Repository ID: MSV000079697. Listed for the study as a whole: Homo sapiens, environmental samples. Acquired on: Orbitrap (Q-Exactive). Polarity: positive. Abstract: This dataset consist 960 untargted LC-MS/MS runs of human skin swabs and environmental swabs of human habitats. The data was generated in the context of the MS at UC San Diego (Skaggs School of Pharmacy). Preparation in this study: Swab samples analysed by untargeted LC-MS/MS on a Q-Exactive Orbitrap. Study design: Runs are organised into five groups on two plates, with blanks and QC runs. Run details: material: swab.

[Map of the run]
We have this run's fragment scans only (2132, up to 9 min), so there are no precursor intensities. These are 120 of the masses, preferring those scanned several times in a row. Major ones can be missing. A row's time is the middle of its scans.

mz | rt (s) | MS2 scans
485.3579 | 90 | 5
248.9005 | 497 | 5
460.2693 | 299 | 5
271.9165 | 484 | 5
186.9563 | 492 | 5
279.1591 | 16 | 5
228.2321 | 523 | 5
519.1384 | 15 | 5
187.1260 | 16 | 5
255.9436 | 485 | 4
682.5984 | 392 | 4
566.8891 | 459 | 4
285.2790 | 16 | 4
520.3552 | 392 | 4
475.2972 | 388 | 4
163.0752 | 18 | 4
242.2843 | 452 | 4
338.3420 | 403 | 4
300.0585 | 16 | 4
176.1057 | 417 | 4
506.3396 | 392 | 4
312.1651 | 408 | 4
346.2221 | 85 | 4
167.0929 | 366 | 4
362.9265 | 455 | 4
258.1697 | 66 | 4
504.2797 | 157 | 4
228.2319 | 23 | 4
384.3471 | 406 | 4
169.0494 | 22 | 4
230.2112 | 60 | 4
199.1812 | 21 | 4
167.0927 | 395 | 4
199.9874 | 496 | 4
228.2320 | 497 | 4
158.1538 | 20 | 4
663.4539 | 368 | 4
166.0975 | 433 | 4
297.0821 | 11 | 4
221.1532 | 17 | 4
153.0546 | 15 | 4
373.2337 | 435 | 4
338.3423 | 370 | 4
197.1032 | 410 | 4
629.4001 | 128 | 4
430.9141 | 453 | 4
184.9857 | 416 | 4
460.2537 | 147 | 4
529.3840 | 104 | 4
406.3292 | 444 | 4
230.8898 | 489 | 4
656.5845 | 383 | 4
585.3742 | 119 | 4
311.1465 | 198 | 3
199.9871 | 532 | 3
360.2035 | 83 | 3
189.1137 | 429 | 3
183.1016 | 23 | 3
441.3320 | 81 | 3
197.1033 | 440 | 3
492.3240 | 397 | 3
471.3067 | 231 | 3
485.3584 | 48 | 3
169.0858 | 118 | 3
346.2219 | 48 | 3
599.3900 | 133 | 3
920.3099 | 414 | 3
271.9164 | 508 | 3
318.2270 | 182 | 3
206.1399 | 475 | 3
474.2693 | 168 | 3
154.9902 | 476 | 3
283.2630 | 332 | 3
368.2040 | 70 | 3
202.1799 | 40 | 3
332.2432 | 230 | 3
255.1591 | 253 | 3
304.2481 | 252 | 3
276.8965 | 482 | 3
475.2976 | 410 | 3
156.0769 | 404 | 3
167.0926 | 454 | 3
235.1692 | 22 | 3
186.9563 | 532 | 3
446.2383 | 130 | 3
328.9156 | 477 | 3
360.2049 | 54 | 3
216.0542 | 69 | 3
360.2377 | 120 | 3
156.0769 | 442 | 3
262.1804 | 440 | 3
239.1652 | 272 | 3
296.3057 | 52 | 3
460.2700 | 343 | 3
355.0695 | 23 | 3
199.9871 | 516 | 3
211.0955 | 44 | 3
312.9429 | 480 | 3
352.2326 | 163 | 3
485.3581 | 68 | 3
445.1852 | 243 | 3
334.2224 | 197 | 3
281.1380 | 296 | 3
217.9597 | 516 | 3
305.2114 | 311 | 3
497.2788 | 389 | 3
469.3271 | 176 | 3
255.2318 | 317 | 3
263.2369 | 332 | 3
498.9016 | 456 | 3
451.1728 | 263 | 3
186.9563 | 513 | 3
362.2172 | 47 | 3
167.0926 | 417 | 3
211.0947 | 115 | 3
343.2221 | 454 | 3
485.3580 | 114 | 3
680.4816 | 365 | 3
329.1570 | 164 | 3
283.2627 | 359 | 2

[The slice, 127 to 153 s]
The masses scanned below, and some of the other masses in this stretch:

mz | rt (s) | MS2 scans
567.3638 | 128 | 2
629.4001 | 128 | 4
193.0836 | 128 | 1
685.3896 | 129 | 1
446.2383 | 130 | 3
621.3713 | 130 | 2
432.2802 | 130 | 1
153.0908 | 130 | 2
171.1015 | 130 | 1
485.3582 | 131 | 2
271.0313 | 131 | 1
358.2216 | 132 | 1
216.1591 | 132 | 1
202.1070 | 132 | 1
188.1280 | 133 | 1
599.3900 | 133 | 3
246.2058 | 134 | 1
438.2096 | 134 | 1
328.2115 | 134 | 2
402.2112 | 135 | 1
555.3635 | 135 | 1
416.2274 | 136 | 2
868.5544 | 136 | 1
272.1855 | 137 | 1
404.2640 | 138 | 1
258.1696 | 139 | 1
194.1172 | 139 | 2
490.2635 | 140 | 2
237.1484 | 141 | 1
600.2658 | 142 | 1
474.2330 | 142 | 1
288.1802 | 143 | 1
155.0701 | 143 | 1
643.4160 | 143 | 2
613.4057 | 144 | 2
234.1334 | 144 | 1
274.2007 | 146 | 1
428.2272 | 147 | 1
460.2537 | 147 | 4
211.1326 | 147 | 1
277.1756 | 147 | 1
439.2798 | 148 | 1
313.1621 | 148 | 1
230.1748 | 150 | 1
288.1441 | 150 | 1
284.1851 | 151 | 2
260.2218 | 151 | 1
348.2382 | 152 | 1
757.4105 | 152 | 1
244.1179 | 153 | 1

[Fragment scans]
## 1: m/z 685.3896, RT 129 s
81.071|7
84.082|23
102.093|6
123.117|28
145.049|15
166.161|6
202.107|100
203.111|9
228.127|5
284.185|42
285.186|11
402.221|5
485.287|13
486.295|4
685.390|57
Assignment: Tentative composition C34H57N2O12+.
Peak assignments:
  81.071 C6H9+
  145.049 C6H9O4+
  202.107 C9H16NO4+
  284.185 C15H26NO4+
  485.287 C24H41N2O8+
  685.390 precursor
Candidates for C34H56N2O12 [M+H]+, with the chance of each:
  CC1(C)CC(OC(=O)CCC(=O)OC2CC(C)(C)N(CCOC(=O)CCC(=O)O)C(C)(C)C2)CC(C)(C)N1CCOC(=O)CCC(=O)O (in silico), p=0.19
  other, p=0.81

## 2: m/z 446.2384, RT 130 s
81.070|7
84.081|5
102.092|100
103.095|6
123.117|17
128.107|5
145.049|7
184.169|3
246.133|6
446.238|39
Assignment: Tentative composition C21H36NO9+.
Peak assignments:
  81.070 C6H9+
  84.081 C5H10N+
  102.092 C5H12NO+
  128.107 C7H14NO+
  145.049 C6H9O4+
  246.133 C11H20NO5+
  446.238 precursor
Candidates for C21H35NO9 [M+H]+, with the chance of each:
  CC1(C)CC(OC(=O)CCC(=O)OCCOC(=O)CCC(=O)O)CC(C)(C)N1CCO (in silico), p=0.21
  other, p=0.79

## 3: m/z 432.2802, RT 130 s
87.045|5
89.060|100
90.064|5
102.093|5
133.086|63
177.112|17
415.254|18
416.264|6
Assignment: Likely Nonaethylene glycol, OCCOCCOCCOCCOCCOCCOCCOCCOCCO (C18H38O10, [M+NH4]+).
Peak assignments:
  89.060 C4H9O2+ (piece *CCOCCO)
  133.086 C6H13O3+ (piece *CCOCCOCCO)
  177.112 C8H17O4+ (piece *CCOCCOCCOCCO)
  415.254 C18H39O10+ (loss of NH3)
Candidates for C18H38O10 [M+NH4]+, with the chance of each:
  Nonaethylene glycol, OCCOCCOCCOCCOCCOCCOCCOCCOCCO, p=0.87
  other, p=0.13

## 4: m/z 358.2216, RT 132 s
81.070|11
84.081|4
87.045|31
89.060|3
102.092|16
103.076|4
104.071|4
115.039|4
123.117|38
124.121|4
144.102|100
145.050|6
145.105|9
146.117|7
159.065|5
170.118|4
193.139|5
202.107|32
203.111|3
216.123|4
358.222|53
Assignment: Composition C18H32NO6+; not identified further.
Peak assignments:
  81.070 C6H9+
  84.081 C5H10N+
  87.045 C4H7O2+
  102.092 C5H12NO+
  104.071 C4H10NO2+
  115.039 C5H7O3+
  144.102 C7H14NO2+
  145.050 C6H9O4+
  146.117 C7H16NO2+
  159.065 C7H11O4+ (loss of C11H21NO2)
  202.107 C9H16NO4+ (loss of C9H16O2)
  358.222 precursor

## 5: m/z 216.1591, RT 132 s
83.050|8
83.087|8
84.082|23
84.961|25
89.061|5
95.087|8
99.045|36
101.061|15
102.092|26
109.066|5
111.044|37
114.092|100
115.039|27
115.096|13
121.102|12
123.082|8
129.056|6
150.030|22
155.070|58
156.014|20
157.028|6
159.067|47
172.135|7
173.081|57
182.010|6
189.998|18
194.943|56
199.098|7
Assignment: Composition C11H22NO3+; not identified further.

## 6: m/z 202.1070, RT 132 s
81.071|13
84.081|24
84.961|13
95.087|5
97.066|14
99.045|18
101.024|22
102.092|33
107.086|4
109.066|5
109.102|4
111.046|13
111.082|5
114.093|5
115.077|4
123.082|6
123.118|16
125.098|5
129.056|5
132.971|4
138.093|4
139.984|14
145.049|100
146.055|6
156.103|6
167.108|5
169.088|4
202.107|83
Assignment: Tentative composition C9H16NO4+.
Peak assignments:
  84.081 C5H10N+ (loss of C4H6O4)
  101.024 C4H5O3+ (loss of C5H11NO)
  102.092 C5H12NO+ (loss of C4H4O3)
  109.066 C7H9O+ (loss of C2H7NO3)
  109.102 C8H13+ (loss of CH3NO4)
  111.082 C7H11O+ (loss of C2H5NO3)
  114.093 C6H12NO+ (loss of C3H4O3)
  145.049 C6H9O4+ (loss of C3H7N)
  202.107 precursor

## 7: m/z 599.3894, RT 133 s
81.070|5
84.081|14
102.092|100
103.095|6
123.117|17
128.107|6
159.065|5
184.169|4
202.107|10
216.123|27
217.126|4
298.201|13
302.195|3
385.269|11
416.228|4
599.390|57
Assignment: Small ions: 102.092 C5H12NO+, 84.081 C5H10N+. Candidate ion formulas, none certain: C31H55N2O9+, score 0.36. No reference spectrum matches.

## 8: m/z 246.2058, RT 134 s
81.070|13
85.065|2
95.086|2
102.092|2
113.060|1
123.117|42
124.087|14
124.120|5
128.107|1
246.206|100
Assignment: Formula: undetermined. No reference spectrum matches.

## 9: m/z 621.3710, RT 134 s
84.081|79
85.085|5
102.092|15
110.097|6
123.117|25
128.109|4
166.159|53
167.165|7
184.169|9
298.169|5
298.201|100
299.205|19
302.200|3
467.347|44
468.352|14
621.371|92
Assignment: Small ions: 166.159 C11H20N+, 110.097 C7H12N+, 102.092 C5H12NO+, 84.081 C5H10N+. Formula: undetermined. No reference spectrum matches.

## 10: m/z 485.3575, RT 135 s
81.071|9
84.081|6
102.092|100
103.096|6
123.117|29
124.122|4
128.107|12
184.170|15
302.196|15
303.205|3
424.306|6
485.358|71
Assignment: Likely CC1(C)CC(OC(=O)CCC(=O)OC2CC(C)(C)N(CCO)C(C)(C)C2)CC(C)(C)N1CCO (C26H48N2O6, [M+H]+).
Peak assignments:
  81.071 C6H9+
  84.081 C5H10N+ tetrahydropyridinium (piperidine type)
  102.092 C5H12NO+
  128.107 C7H14NO+
  184.170 C11H22NO+ (piece *C1CC(C)(C)N(CCO)C(C)(C)C1)
  302.196 C15H28NO5+ (piece *OC(=O)CCC(=O)OC1CC(C)(C)N(CCO)C(C)(C)C1)
  424.306 C24H42NO5+ (loss of C2H7NO)
  485.358 precursor
Candidates for C26H48N2O6 [M+H]+, with the chance of each:
  CC1(C)CC(OC(=O)CCC(=O)OC2CC(C)(C)N(CCO)C(C)(C)C2)CC(C)(C)N1CCO, p=0.71
  CCON1C(C)(C)CC(OC(=O)CCC(=O)OC2CC(C)(C)N(OCC)C(C)(C)C2)CC1(C)C, p=0.04
  other, p=0.25

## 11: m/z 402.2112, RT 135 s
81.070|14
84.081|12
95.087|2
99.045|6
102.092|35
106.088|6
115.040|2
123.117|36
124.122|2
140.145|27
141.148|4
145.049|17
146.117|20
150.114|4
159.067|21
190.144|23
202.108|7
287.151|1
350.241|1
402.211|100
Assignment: Small ions: 102.092 C5H12NO+, 84.081 C5H10N+, 81.070 C6H9+. Formula: undetermined. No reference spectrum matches.

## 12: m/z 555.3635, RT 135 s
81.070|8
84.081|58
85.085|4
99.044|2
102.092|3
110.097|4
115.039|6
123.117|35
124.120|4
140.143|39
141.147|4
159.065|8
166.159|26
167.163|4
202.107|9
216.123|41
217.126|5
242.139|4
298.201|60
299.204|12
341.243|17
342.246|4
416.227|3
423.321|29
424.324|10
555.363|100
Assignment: Ion C29H51N2O8+, likely [M+H]+ of C29H50N2O8; structure open.
Peak assignments:
  81.070 C6H9+
  84.081 C5H10N+
  102.092 C5H12NO+
  110.097 C7H12N+
  115.039 C5H7O3+
  140.143 C9H18N+
  159.065 C7H11O4+
  166.159 C11H20N+
  202.107 C9H16NO4+
  216.123 C10H18NO4+
  242.139 C12H20NO4+
  298.201 C16H28NO4+
  341.243 C18H33N2O4+
  416.227 C20H34NO8+ (loss of C9H17N)
  423.321 C24H43N2O4+ (loss of C5H8O4)
  555.363 precursor

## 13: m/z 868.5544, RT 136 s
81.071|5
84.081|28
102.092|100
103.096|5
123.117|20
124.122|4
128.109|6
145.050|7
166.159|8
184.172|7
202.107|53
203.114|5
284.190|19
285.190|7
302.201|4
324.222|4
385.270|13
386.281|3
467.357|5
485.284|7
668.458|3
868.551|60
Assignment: Small ions: 166.159 C11H20N+, 102.092 C5H12NO+, 84.081 C5H10N+. Formula: undetermined. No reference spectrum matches.

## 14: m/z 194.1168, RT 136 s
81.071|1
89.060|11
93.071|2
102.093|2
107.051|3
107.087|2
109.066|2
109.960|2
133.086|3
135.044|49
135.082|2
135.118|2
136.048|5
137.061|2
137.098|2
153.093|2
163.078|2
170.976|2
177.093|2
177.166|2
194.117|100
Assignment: Composition C11H16NO2+; not identified further. A better scan would help confirm this.
Peak assignments:
  135.044 C8H7O2+ (loss of C3H9N)
  194.117 precursor

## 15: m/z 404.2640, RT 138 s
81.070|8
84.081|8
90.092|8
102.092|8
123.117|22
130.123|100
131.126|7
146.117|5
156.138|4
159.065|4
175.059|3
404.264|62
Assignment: Tentative composition C20H38NO7+.
Peak assignments:
  81.070 C6H9+
  84.081 C5H10N+
  90.092 C4H12NO+
  102.092 C5H12NO+
  130.123 C7H16NO+
  146.117 C7H16NO2+
  404.264 precursor

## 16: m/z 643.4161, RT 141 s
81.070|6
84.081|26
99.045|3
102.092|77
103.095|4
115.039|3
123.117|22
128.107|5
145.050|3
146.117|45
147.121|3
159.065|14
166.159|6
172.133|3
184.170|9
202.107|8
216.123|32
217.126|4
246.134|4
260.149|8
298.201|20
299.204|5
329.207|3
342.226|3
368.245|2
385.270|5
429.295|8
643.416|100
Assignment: Tentative composition C33H59N2O10+.
Peak assignments:
  81.070 C6H9+
  84.081 C5H10N+
  99.045 C5H7O2+
  102.092 C5H12NO+
  115.039 C5H7O3+
  128.107 C7H14NO+
  146.117 C7H16NO2+
  159.065 C7H11O4+
  166.159 C11H20N+
  184.170 C11H22NO+
  202.107 C9H16NO4+
  216.123 C10H18NO4+
  246.134 C11H20NO5+
  260.149 C12H22NO5+
  298.201 C16H28NO4+
  385.270 C20H37N2O5+
  429.295 C22H41N2O6+
  643.416 precursor

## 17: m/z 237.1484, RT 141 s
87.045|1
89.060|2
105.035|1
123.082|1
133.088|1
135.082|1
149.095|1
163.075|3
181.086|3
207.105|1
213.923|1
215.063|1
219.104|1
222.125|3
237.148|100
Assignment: Tentative composition C14H21O3+.
Peak assignments:
  105.035 C7H5O+ (loss of C7H16O2)
  163.075 C10H11O2+ (loss of C4H10O)
  181.086 C10H13O3+ (loss of C4H8)
  222.125 C13H18O3+•
  237.148 precursor

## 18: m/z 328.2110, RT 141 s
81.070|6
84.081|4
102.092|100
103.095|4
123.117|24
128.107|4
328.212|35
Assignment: Candidate ion formulas, none certain: C17H30NO5+, score 0.78. Under C17H30NO5+: fragments: 102.092 C5H12NO+, 84.081 C5H10N+, 81.070 C6H9+. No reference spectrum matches.

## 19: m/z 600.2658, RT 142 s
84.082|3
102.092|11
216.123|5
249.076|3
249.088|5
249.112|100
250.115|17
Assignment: Composition C28H42NO13+; not identified further.
Peak assignments:
  216.123 C10H18NO4+
  249.112 C14H17O4+

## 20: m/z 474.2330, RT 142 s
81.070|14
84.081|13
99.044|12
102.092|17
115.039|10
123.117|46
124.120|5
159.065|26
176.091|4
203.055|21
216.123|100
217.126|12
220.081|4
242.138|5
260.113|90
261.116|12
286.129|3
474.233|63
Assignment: Tentative composition C22H36NO10+.
Peak assignments:
  81.070 C6H9+
  84.081 C5H10N+
  99.044 C5H7O2+
  102.092 C5H12NO+
  115.039 C5H7O3+
  159.065 C7H11O4+
  176.091 C7H14NO4+
  203.055 C8H11O6+
  216.123 C10H18NO4+
  220.081 C8H14NO6+
  242.138 C12H20NO4+
  260.113 C11H18NO6+
  474.233 precursor

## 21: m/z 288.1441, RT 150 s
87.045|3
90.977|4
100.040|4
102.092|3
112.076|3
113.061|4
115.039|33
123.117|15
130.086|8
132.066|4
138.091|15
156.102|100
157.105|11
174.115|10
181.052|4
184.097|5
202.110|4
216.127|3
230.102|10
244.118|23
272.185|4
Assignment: Composition C13H22NO6+; not identified further.
Peak assignments:
  100.040 C4H6NO2+ (loss of C9H16O4)
  115.039 C5H7O3+ (loss of C8H15NO3)
  130.086 C6H12NO2+ (loss of C7H10O4)
  132.066 C5H10NO3+ (loss of C8H12O3)
  138.091 C8H12NO+ (loss of C5H10O5)
  156.102 C8H14NO2+ (loss of C5H8O4)
  184.097 C9H14NO3+ (loss of C4H8O3)
  230.102 C10H16NO5+ (loss of C3H6O)
  244.118 C11H18NO5+ (loss of C2H4O)

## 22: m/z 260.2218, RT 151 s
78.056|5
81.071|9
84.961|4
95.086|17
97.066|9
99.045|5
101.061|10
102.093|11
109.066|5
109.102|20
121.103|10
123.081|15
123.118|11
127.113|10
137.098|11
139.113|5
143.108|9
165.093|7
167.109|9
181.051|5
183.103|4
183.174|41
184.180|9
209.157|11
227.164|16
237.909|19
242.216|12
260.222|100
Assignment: Composition C14H30NO3+; not identified further.

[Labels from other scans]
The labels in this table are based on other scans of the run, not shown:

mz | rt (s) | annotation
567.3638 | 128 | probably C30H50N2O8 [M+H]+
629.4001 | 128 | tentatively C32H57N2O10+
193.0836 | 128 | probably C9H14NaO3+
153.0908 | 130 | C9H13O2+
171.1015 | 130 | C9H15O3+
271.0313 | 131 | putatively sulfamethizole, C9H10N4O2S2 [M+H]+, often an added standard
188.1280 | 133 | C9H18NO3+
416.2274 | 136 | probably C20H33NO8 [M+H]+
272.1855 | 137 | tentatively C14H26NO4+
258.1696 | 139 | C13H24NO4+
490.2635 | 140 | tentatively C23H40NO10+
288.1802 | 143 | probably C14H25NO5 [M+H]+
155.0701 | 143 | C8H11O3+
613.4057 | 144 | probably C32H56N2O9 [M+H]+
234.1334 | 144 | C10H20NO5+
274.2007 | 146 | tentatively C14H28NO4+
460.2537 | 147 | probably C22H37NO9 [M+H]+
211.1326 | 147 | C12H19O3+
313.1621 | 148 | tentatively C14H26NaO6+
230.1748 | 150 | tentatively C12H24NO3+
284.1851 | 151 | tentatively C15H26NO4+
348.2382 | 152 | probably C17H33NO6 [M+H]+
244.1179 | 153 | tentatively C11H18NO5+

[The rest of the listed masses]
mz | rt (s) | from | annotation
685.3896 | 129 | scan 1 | tentatively C34H57N2O12+
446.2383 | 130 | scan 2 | tentatively C21H36NO9+
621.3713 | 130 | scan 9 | unknown
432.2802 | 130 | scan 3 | likely Nonaethylene glycol, C18H38O10 [M+NH4]+, usually a lab contaminant
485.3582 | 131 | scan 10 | likely CC1(C)CC(OC(=O)CCC(=O)OC2CC(C)(C)N(CCO)C(C)(C)C2)CC(C)(C)N1CCO, C26H48N2O6 [M+H]+, usually a lab contaminant
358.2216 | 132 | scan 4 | C18H32NO6+
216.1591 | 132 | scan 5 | probably C11H22NO3+
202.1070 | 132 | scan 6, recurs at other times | tentatively C9H16NO4+ (perhaps background, or a peak's tail)
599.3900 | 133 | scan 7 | unknown
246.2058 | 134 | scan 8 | unknown
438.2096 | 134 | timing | probably [M+Na]+ of the molecule that gives 416.2274 (C20H33NO8)
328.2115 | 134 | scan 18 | unknown
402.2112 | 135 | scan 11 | unknown
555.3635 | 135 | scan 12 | probably C29H50N2O8 [M+H]+
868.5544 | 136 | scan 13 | unknown
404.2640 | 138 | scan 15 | tentatively C20H38NO7+
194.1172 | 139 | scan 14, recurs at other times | probably C11H16NO2+ (perhaps background, or a peak's tail)
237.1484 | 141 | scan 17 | tentatively C14H21O3+
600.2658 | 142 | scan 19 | C28H42NO13+
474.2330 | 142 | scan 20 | tentatively C22H36NO10+
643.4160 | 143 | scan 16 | tentatively C33H59N2O10+
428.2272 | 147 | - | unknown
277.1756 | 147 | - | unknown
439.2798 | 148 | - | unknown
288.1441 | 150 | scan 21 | C13H22NO6+
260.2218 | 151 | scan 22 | probably C14H30NO3+
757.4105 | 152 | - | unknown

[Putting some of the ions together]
- At 136 s, 2 masses probably come from one molecule, C20H33NO8: 416.2274 [M+H]+ and 438.2096 [M+Na]+.